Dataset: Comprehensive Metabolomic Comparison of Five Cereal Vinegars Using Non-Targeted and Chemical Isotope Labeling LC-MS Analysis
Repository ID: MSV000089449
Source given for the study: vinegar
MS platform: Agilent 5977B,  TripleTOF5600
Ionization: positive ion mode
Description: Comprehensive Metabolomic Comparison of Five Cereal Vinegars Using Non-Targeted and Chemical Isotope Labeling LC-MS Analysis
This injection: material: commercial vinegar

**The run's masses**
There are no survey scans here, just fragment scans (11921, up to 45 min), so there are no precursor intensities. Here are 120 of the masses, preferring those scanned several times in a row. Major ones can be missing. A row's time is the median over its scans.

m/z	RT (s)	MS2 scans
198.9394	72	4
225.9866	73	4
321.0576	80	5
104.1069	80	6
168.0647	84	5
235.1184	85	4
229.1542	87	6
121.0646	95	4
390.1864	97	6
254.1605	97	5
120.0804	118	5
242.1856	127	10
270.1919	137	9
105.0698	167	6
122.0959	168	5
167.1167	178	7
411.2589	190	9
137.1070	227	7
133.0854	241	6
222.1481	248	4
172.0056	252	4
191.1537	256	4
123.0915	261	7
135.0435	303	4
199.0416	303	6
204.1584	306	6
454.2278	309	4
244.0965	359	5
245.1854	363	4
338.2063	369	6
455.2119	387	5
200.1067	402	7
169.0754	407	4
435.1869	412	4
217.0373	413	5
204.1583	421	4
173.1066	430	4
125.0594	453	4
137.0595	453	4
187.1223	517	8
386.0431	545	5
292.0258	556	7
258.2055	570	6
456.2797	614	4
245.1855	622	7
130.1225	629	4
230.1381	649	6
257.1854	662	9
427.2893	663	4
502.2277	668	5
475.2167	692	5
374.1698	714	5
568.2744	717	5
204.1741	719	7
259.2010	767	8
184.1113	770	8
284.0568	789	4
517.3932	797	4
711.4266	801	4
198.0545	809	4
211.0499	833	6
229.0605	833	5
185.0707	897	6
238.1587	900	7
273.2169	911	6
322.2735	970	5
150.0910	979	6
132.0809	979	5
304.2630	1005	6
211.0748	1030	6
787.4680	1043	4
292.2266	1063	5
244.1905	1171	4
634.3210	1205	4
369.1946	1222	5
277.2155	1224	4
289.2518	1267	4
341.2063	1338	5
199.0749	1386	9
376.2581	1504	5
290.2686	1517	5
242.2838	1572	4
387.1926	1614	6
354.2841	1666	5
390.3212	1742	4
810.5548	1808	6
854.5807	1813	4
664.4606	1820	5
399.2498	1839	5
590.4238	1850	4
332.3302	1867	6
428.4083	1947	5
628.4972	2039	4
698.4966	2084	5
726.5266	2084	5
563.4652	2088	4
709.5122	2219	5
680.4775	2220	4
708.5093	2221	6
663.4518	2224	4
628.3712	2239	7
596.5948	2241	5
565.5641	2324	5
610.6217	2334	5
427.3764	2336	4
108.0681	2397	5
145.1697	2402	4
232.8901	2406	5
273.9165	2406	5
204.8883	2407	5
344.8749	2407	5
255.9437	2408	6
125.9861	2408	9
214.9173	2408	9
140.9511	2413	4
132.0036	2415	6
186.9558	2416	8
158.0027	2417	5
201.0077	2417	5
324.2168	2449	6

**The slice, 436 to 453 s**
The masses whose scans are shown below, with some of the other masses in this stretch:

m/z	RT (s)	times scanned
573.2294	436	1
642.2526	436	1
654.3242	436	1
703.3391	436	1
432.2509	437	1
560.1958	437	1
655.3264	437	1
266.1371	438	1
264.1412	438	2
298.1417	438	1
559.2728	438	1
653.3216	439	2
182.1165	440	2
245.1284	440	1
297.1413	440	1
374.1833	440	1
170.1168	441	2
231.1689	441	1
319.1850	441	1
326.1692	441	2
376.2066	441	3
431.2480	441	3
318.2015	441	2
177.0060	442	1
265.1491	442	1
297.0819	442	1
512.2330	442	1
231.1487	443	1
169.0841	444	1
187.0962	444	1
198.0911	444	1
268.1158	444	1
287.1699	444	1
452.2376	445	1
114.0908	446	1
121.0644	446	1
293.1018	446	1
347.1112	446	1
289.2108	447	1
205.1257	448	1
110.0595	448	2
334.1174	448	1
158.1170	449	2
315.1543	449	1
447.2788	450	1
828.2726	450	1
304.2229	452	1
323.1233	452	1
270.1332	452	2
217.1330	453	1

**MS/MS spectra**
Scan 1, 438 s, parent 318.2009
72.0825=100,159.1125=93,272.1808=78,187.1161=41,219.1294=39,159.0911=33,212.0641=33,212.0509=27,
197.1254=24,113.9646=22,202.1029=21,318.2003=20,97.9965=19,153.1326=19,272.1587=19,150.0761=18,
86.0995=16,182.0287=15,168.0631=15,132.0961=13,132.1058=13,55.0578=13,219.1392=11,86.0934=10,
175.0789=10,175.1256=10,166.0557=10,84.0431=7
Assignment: The ion is C14H28N3O5+. This scan alone may not settle the call. Much of the strong signal is not assigned to this ion.

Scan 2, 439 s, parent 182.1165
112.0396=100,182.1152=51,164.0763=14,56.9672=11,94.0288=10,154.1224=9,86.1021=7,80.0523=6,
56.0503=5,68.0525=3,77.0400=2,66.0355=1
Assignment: Candidate ion formulas, none certain: C10H16NO2+ 0.61. If right, neutral C10H15NO2, [M+H]+. Under C10H16NO2+: peaks explained: 154.1224 C9H16NO+, 112.0396 C5H6NO2+, 94.0288 C5H4NO+, 56.0503 C3H6N+.

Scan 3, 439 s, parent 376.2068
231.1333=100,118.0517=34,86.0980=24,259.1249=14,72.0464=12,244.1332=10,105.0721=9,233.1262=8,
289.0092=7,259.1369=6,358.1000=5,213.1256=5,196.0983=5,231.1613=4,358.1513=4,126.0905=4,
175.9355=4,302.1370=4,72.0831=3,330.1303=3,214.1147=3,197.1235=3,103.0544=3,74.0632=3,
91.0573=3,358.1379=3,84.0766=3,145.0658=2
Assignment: C16H30N3O7+; most likely C16H29N3O7 as [M+H]+. No structure assigned. Estimated probability 0.93.
Fragment ions:
m/z 244.1332 C15H18NO2+
m/z 231.1333 C10H19N2O4+ (C6H11NO3 lost)
m/z 196.0983 C10H14NO3+ (C6H16N2O4 lost)
m/z 118.0517 C7H6N2+•
Candidates for C16H29N3O7 [M+H]+, with the chance of each:
CCC(C)C(NC(=O)C(N)CC(O)C(=O)O)C(=O)NC(C(=O)O)C(C)C (in silico): 0.07
CC(C)CC(NC(=O)C(N)CC(O)C(=O)O)C(=O)NC(C(=O)O)C(C)C (in silico): 0.04
something else: 0.89

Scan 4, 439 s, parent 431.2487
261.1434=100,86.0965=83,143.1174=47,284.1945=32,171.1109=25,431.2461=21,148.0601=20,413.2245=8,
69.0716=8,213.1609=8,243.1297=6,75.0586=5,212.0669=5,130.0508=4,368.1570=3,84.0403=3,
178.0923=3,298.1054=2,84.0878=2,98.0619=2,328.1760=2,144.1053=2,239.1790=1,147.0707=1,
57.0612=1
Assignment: C19H35N4O7+; most likely C19H34N4O7 as [M+H]+. No structure assigned. Estimated probability 0.97.
Fragment ions:
m/z 431.2461 C19H35N4O7+ precursor
m/z 261.1434 C11H21N2O5+ (C8H14N2O2 lost)
m/z 243.1297 C6H19N4O6+ (C13H16O lost)
m/z 213.1609 C11H21N2O2+
m/z 212.0669 C8H10N3O4+
m/z 148.0601 C5H10NO4+
m/z 143.1174 C7H15N2O+
m/z 130.0508 C5H8NO3+
m/z 86.0965 C5H12N+
Candidates for C19H34N4O7 [M+H]+, with the chance of each:
CCC(C)C(NC(=O)CN)C(=O)NC(C(=O)NC(CCC(=O)O)C(=O)O)C(C)CC (in silico): 0.08
CCC(C)C(NC(=O)CN)C(=O)NC(CC(C)C)C(=O)NC(CCC(=O)O)C(=O)O (in silico): 0.04
CC(C)CC(N)C(=O)NCC(=O)NC(CC(C)C)C(=O)NC(CCC(=O)O)C(=O)O: 0.04
something else: 0.84

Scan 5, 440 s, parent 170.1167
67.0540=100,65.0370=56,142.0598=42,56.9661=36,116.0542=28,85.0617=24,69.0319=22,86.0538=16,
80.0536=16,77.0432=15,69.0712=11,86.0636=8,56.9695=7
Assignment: Tentative composition C9H16NO2+.

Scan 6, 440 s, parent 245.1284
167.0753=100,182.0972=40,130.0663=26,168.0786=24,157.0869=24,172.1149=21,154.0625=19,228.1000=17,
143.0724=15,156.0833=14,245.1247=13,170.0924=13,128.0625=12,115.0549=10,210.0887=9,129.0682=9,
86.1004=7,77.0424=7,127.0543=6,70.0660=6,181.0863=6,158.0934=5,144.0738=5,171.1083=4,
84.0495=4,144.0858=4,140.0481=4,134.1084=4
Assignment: Small ions: 130.0663 C9H8N+, 127.0543 C10H7+, 115.0549 C9H7+, 70.0660 C4H8N+. Possible markers: 130.0663 (indole methylene).

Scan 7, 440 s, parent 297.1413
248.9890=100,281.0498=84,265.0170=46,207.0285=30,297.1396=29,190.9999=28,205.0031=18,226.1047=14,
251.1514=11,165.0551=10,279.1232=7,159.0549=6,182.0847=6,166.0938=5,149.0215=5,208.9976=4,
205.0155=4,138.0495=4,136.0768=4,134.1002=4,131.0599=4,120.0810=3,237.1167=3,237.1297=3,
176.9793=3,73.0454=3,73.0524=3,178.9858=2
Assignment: Reads as siloxane background ion. Estimated probability 0.95.

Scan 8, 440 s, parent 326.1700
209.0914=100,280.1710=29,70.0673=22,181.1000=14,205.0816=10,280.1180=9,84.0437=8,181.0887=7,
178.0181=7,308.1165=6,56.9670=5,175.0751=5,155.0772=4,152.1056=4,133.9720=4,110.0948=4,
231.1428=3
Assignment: C15H24N3O5+; most likely C15H23N3O5 as [M+H]+. No structure assigned. Estimated probability 0.71.
Fragment ions:
m/z 280.1180 C14H18NO5+ (CH6N2 lost)
m/z 209.0914 C10H13N2O3+ (C5H11NO2 lost)
m/z 205.0816 C7H13N2O5+ (C8H11N lost)
m/z 175.0751 C11H11O2+ (C4H13N3O3 lost)
m/z 84.0437 C4H6NO+
Candidates for C15H23N3O5 [M+H]+, with the chance of each:
CC(C)C(NC(=O)C1CCCN1C(=O)C1CCC(=O)N1)C(=O)O (in silico): 0.13
C=C(NC(C)=O)C(=O)N1CCCC1C(=O)NC(C(=O)O)C(C)C (in silico): 0.06
something else: 0.81

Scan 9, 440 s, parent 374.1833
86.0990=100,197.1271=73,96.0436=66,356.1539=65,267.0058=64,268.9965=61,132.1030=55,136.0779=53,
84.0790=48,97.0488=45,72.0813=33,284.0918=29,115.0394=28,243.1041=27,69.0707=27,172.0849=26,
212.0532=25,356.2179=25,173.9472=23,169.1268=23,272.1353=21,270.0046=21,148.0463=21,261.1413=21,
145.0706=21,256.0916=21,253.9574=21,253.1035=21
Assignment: Small ions: 132.1030 C6H14NO2+, 115.0394 C5H7O3+, 72.0813 C4H10N+, 69.0707 C5H9+.

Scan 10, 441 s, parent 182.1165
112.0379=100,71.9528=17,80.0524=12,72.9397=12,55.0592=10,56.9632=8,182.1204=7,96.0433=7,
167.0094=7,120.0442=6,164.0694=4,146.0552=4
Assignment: Tentative composition C10H16NO2+. This ion alone may not settle the call.

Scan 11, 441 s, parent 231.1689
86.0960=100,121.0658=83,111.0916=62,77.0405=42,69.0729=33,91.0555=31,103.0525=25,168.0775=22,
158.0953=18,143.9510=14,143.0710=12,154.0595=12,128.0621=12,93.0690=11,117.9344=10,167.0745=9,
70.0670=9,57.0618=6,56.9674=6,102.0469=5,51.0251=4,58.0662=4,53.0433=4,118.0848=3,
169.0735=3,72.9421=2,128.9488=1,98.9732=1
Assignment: Tentative composition C11H23N2O3+. This spectrum alone may not be enough to confirm it. Estimated probability 0.64.
Fragment ions:
m/z 143.0710 C7H11O3+ (C4H12N2 lost)
m/z 121.0658 C8H9O+
m/z 111.0916 C6H11N2+ (C5H12O3 lost)
m/z 93.0690 C7H9+
m/z 86.0960 C5H12N+ (C6H11NO3 lost)

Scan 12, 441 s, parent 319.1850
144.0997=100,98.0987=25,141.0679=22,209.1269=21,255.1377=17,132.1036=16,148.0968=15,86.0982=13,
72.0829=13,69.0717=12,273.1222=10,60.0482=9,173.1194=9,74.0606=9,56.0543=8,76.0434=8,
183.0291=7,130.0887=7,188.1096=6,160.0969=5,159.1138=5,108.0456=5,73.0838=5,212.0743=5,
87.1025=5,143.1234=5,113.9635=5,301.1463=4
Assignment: Small ions: 148.0968 C6H14NO3+, 108.0456 C6H6NO+, 74.0606 C3H8NO+.

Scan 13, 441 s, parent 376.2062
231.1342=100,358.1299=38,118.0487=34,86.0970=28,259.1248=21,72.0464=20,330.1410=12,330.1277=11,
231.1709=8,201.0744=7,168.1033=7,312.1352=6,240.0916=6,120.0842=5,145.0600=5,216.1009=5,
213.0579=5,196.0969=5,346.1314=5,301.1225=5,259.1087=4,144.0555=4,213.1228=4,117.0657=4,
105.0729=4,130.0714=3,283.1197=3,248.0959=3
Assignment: Tentative composition C16H30N3O7+. This scan alone may not settle the call. Estimated probability 0.68.
Fragment ions:
m/z 330.1410 C14H22N2O7+•
m/z 259.1087 C14H15N2O3+
m/z 231.1709 C11H23N2O3+ (C5H7NO4 lost)
m/z 231.1342 C10H19N2O4+ (C6H11NO3 lost)
m/z 216.1009 C13H14NO2+
m/z 196.0969 C10H14NO3+ (C6H16N2O4 lost)
m/z 145.0600 C5H9N2O3+
m/z 144.0555 C8H6N3+
m/z 86.0970 C5H12N+

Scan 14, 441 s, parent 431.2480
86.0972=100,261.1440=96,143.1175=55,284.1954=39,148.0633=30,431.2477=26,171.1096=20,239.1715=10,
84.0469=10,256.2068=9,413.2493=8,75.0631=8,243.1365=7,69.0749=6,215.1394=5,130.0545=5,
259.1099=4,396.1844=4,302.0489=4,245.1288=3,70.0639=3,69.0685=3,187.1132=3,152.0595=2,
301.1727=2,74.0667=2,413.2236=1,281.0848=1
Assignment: C19H35N4O7+; most likely C19H34N4O7 as [M+H]+. No structure assigned. Estimated probability 0.97.
Fragment ions:
m/z 431.2477 C19H35N4O7+ precursor
m/z 284.1954 C14H26N3O3+ (C5H9NO4 lost)
m/z 261.1440 C11H21N2O5+ (C8H14N2O2 lost)
m/z 256.2068 C18H26N+
m/z 243.1365 C16H19O2+
m/z 239.1715 C8H23N4O4+ (C11H12O3 lost)
m/z 215.1394 C10H19N2O3+
m/z 148.0633 C8H8N2O+•
m/z 143.1175 C7H15N2O+
m/z 86.0972 C5H12N+
Candidates for C19H34N4O7 [M+H]+, with the chance of each:
CCC(C)C(NC(=O)CN)C(=O)NC(C(=O)NC(CCC(=O)O)C(=O)O)C(C)CC (in silico): 0.08
CCC(C)C(NC(=O)CN)C(=O)NC(CC(C)C)C(=O)NC(CCC(=O)O)C(=O)O (in silico): 0.04
CC(C)CC(N)C(=O)NCC(=O)NC(CC(C)C)C(=O)NC(CCC(=O)O)C(=O)O: 0.04
something else: 0.84

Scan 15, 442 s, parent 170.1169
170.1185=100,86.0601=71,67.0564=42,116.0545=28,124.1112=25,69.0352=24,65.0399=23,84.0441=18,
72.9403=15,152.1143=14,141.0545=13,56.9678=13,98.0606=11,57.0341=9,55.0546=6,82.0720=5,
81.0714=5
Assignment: C9H16NO2+; most likely C9H15NO2 as [M+H]+. No structure assigned.

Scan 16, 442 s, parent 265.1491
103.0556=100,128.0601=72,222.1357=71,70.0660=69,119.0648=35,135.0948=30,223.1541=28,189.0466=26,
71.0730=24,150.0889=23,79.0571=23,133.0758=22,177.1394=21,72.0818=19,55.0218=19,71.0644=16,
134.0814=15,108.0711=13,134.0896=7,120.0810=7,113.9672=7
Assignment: Small ions: 134.0814 C5H12NO3+, 133.0758 C8H9N2+, 120.0810 C8H10N+, 72.0818 C4H10N+, 70.0660 C4H8N+. Possible markers: 70.0660 (proline immonium).

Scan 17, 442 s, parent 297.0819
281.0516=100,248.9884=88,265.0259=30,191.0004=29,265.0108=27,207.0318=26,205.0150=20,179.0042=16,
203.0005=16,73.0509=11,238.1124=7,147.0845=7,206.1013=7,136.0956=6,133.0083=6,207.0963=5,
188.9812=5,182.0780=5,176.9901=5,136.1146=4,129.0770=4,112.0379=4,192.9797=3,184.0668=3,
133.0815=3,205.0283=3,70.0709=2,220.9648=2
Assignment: Reads as siloxane background ion. This scan alone may not settle the call. Estimated probability 0.93.

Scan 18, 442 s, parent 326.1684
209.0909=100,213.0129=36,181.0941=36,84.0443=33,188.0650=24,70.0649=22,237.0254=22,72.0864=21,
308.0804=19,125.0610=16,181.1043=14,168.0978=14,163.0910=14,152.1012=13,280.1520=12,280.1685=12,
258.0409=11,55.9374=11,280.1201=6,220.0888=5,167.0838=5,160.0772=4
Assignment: Tentative composition C15H24N3O5+. This scan alone may not settle the call.

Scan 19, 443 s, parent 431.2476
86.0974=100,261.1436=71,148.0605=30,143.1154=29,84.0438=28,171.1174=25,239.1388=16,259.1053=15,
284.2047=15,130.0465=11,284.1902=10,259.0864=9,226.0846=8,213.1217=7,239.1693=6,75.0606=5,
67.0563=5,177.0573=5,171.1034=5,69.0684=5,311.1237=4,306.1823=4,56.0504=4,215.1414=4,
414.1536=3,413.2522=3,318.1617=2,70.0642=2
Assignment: C19H35N4O7+; most likely C19H34N4O7 as [M+H]+. No structure assigned. Estimated probability 0.93.
Fragment ions:
m/z 306.1823 C16H24N3O3+
m/z 261.1436 C11H21N2O5+ (C8H14N2O2 lost)
m/z 239.1388 C12H19N2O3+ (C7H16N2O4 lost)
m/z 171.1174 C13H15+
m/z 148.0605 C5H10NO4+
m/z 86.0974 C5H12N+
m/z 84.0438 C4H6NO+
Candidates for C19H34N4O7 [M+H]+, with the chance of each:
CCC(C)C(NC(=O)CN)C(=O)NC(C(=O)NC(CCC(=O)O)C(=O)O)C(C)CC (in silico): 0.08
CCC(C)C(NC(=O)CN)C(=O)NC(CC(C)C)C(=O)NC(CCC(=O)O)C(=O)O (in silico): 0.04
CC(C)CC(N)C(=O)NCC(=O)NC(CC(C)C)C(=O)NC(CCC(=O)O)C(=O)O: 0.04
something else: 0.84

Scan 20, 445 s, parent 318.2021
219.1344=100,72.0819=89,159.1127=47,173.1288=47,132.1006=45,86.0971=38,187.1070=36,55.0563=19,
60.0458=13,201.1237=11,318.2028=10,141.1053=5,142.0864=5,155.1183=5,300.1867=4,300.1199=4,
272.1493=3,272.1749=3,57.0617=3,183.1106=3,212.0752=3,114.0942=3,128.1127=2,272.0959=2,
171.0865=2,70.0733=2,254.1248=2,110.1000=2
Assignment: C14H28N3O5+; most likely C14H27N3O5 as [M+H]+. No structure assigned. Estimated probability 0.99. Likely class: Polypeptides.
Fragment ions:
m/z 318.2028 C14H28N3O5+ precursor
m/z 219.1344 C9H19N2O4+ (C5H9NO lost)
m/z 201.1237 C9H17N2O3+ (C5H11NO2 lost)
m/z 187.1070 C8H15N2O3+ (C6H13NO2 lost)
m/z 173.1288 C8H17N2O2+ (C6H11NO3 lost)
m/z 159.1127 C7H15N2O2+ (C7H13NO3 lost)
m/z 155.1183 C8H15N2O+ (C6H13NO4 lost)
m/z 142.0864 C7H12NO2+ (C7H16N2O3 lost)
m/z 86.0971 C5H12N+
m/z 72.0819 C4H10N+

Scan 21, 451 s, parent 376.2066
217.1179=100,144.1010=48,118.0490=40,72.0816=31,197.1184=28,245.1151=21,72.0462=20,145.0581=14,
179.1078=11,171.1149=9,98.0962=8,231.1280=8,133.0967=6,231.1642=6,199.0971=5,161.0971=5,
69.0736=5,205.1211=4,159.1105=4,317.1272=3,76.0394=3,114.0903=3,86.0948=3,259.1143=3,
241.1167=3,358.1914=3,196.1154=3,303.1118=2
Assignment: Tentative composition C16H30N3O7+. This scan alone may not settle the call. Estimated probability 0.77.
Fragment ions:
m/z 245.1151 C10H17N2O5+ (C6H13NO2 lost)
m/z 217.1179 C9H17N2O4+ (C7H13NO3 lost)
m/z 199.0971 C10H15O4+ (C6H15N3O3 lost)
m/z 197.1184 C11H17O3+ (C5H13N3O4 lost)
m/z 179.1078 C11H15O2+ (C5H15N3O5 lost)
m/z 161.0971 C11H13O+
m/z 144.1010 C7H14NO2+
m/z 133.0967 C5H13N2O2+
m/z 118.0490 C4H8NO3+
m/z 98.0962 C6H12N+
m/z 72.0816 C4H10N+

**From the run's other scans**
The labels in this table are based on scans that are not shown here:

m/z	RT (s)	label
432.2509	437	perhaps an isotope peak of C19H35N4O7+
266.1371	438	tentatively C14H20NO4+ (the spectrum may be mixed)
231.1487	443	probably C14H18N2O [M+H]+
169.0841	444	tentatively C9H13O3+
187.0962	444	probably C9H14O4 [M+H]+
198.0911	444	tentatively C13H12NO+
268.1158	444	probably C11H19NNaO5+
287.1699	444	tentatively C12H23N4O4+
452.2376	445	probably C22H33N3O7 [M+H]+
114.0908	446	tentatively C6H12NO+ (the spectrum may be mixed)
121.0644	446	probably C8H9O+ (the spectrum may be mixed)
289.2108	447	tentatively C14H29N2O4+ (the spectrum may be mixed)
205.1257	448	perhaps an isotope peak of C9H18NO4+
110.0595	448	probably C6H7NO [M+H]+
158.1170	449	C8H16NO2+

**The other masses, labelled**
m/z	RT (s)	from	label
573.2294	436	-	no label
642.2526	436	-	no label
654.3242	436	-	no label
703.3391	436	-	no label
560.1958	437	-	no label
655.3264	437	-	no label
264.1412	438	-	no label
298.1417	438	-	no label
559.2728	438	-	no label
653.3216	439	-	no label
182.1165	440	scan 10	tentatively C10H16NO2+
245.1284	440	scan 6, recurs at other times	no label (perhaps background, or a peak's tail)
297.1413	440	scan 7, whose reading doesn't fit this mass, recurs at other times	no label (perhaps background, or a peak's tail)
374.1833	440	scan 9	no label
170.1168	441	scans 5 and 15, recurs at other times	probably C9H15NO2 [M+H]+ (perhaps background, or a peak's tail)
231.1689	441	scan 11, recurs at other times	tentatively C11H23N2O3+ (perhaps background, or a peak's tail)
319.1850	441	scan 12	no label
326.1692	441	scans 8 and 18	probably C15H23N3O5 [M+H]+
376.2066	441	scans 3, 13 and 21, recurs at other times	probably C16H29N3O7 [M+H]+ (perhaps background, or a peak's tail)
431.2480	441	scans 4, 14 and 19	probably C19H34N4O7 [M+H]+
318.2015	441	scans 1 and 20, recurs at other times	probably C14H27N3O5 [M+H]+ (perhaps background, or a peak's tail)
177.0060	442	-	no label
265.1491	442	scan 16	no label
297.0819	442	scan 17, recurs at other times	probably a siloxane background ion (perhaps background, or a peak's tail)
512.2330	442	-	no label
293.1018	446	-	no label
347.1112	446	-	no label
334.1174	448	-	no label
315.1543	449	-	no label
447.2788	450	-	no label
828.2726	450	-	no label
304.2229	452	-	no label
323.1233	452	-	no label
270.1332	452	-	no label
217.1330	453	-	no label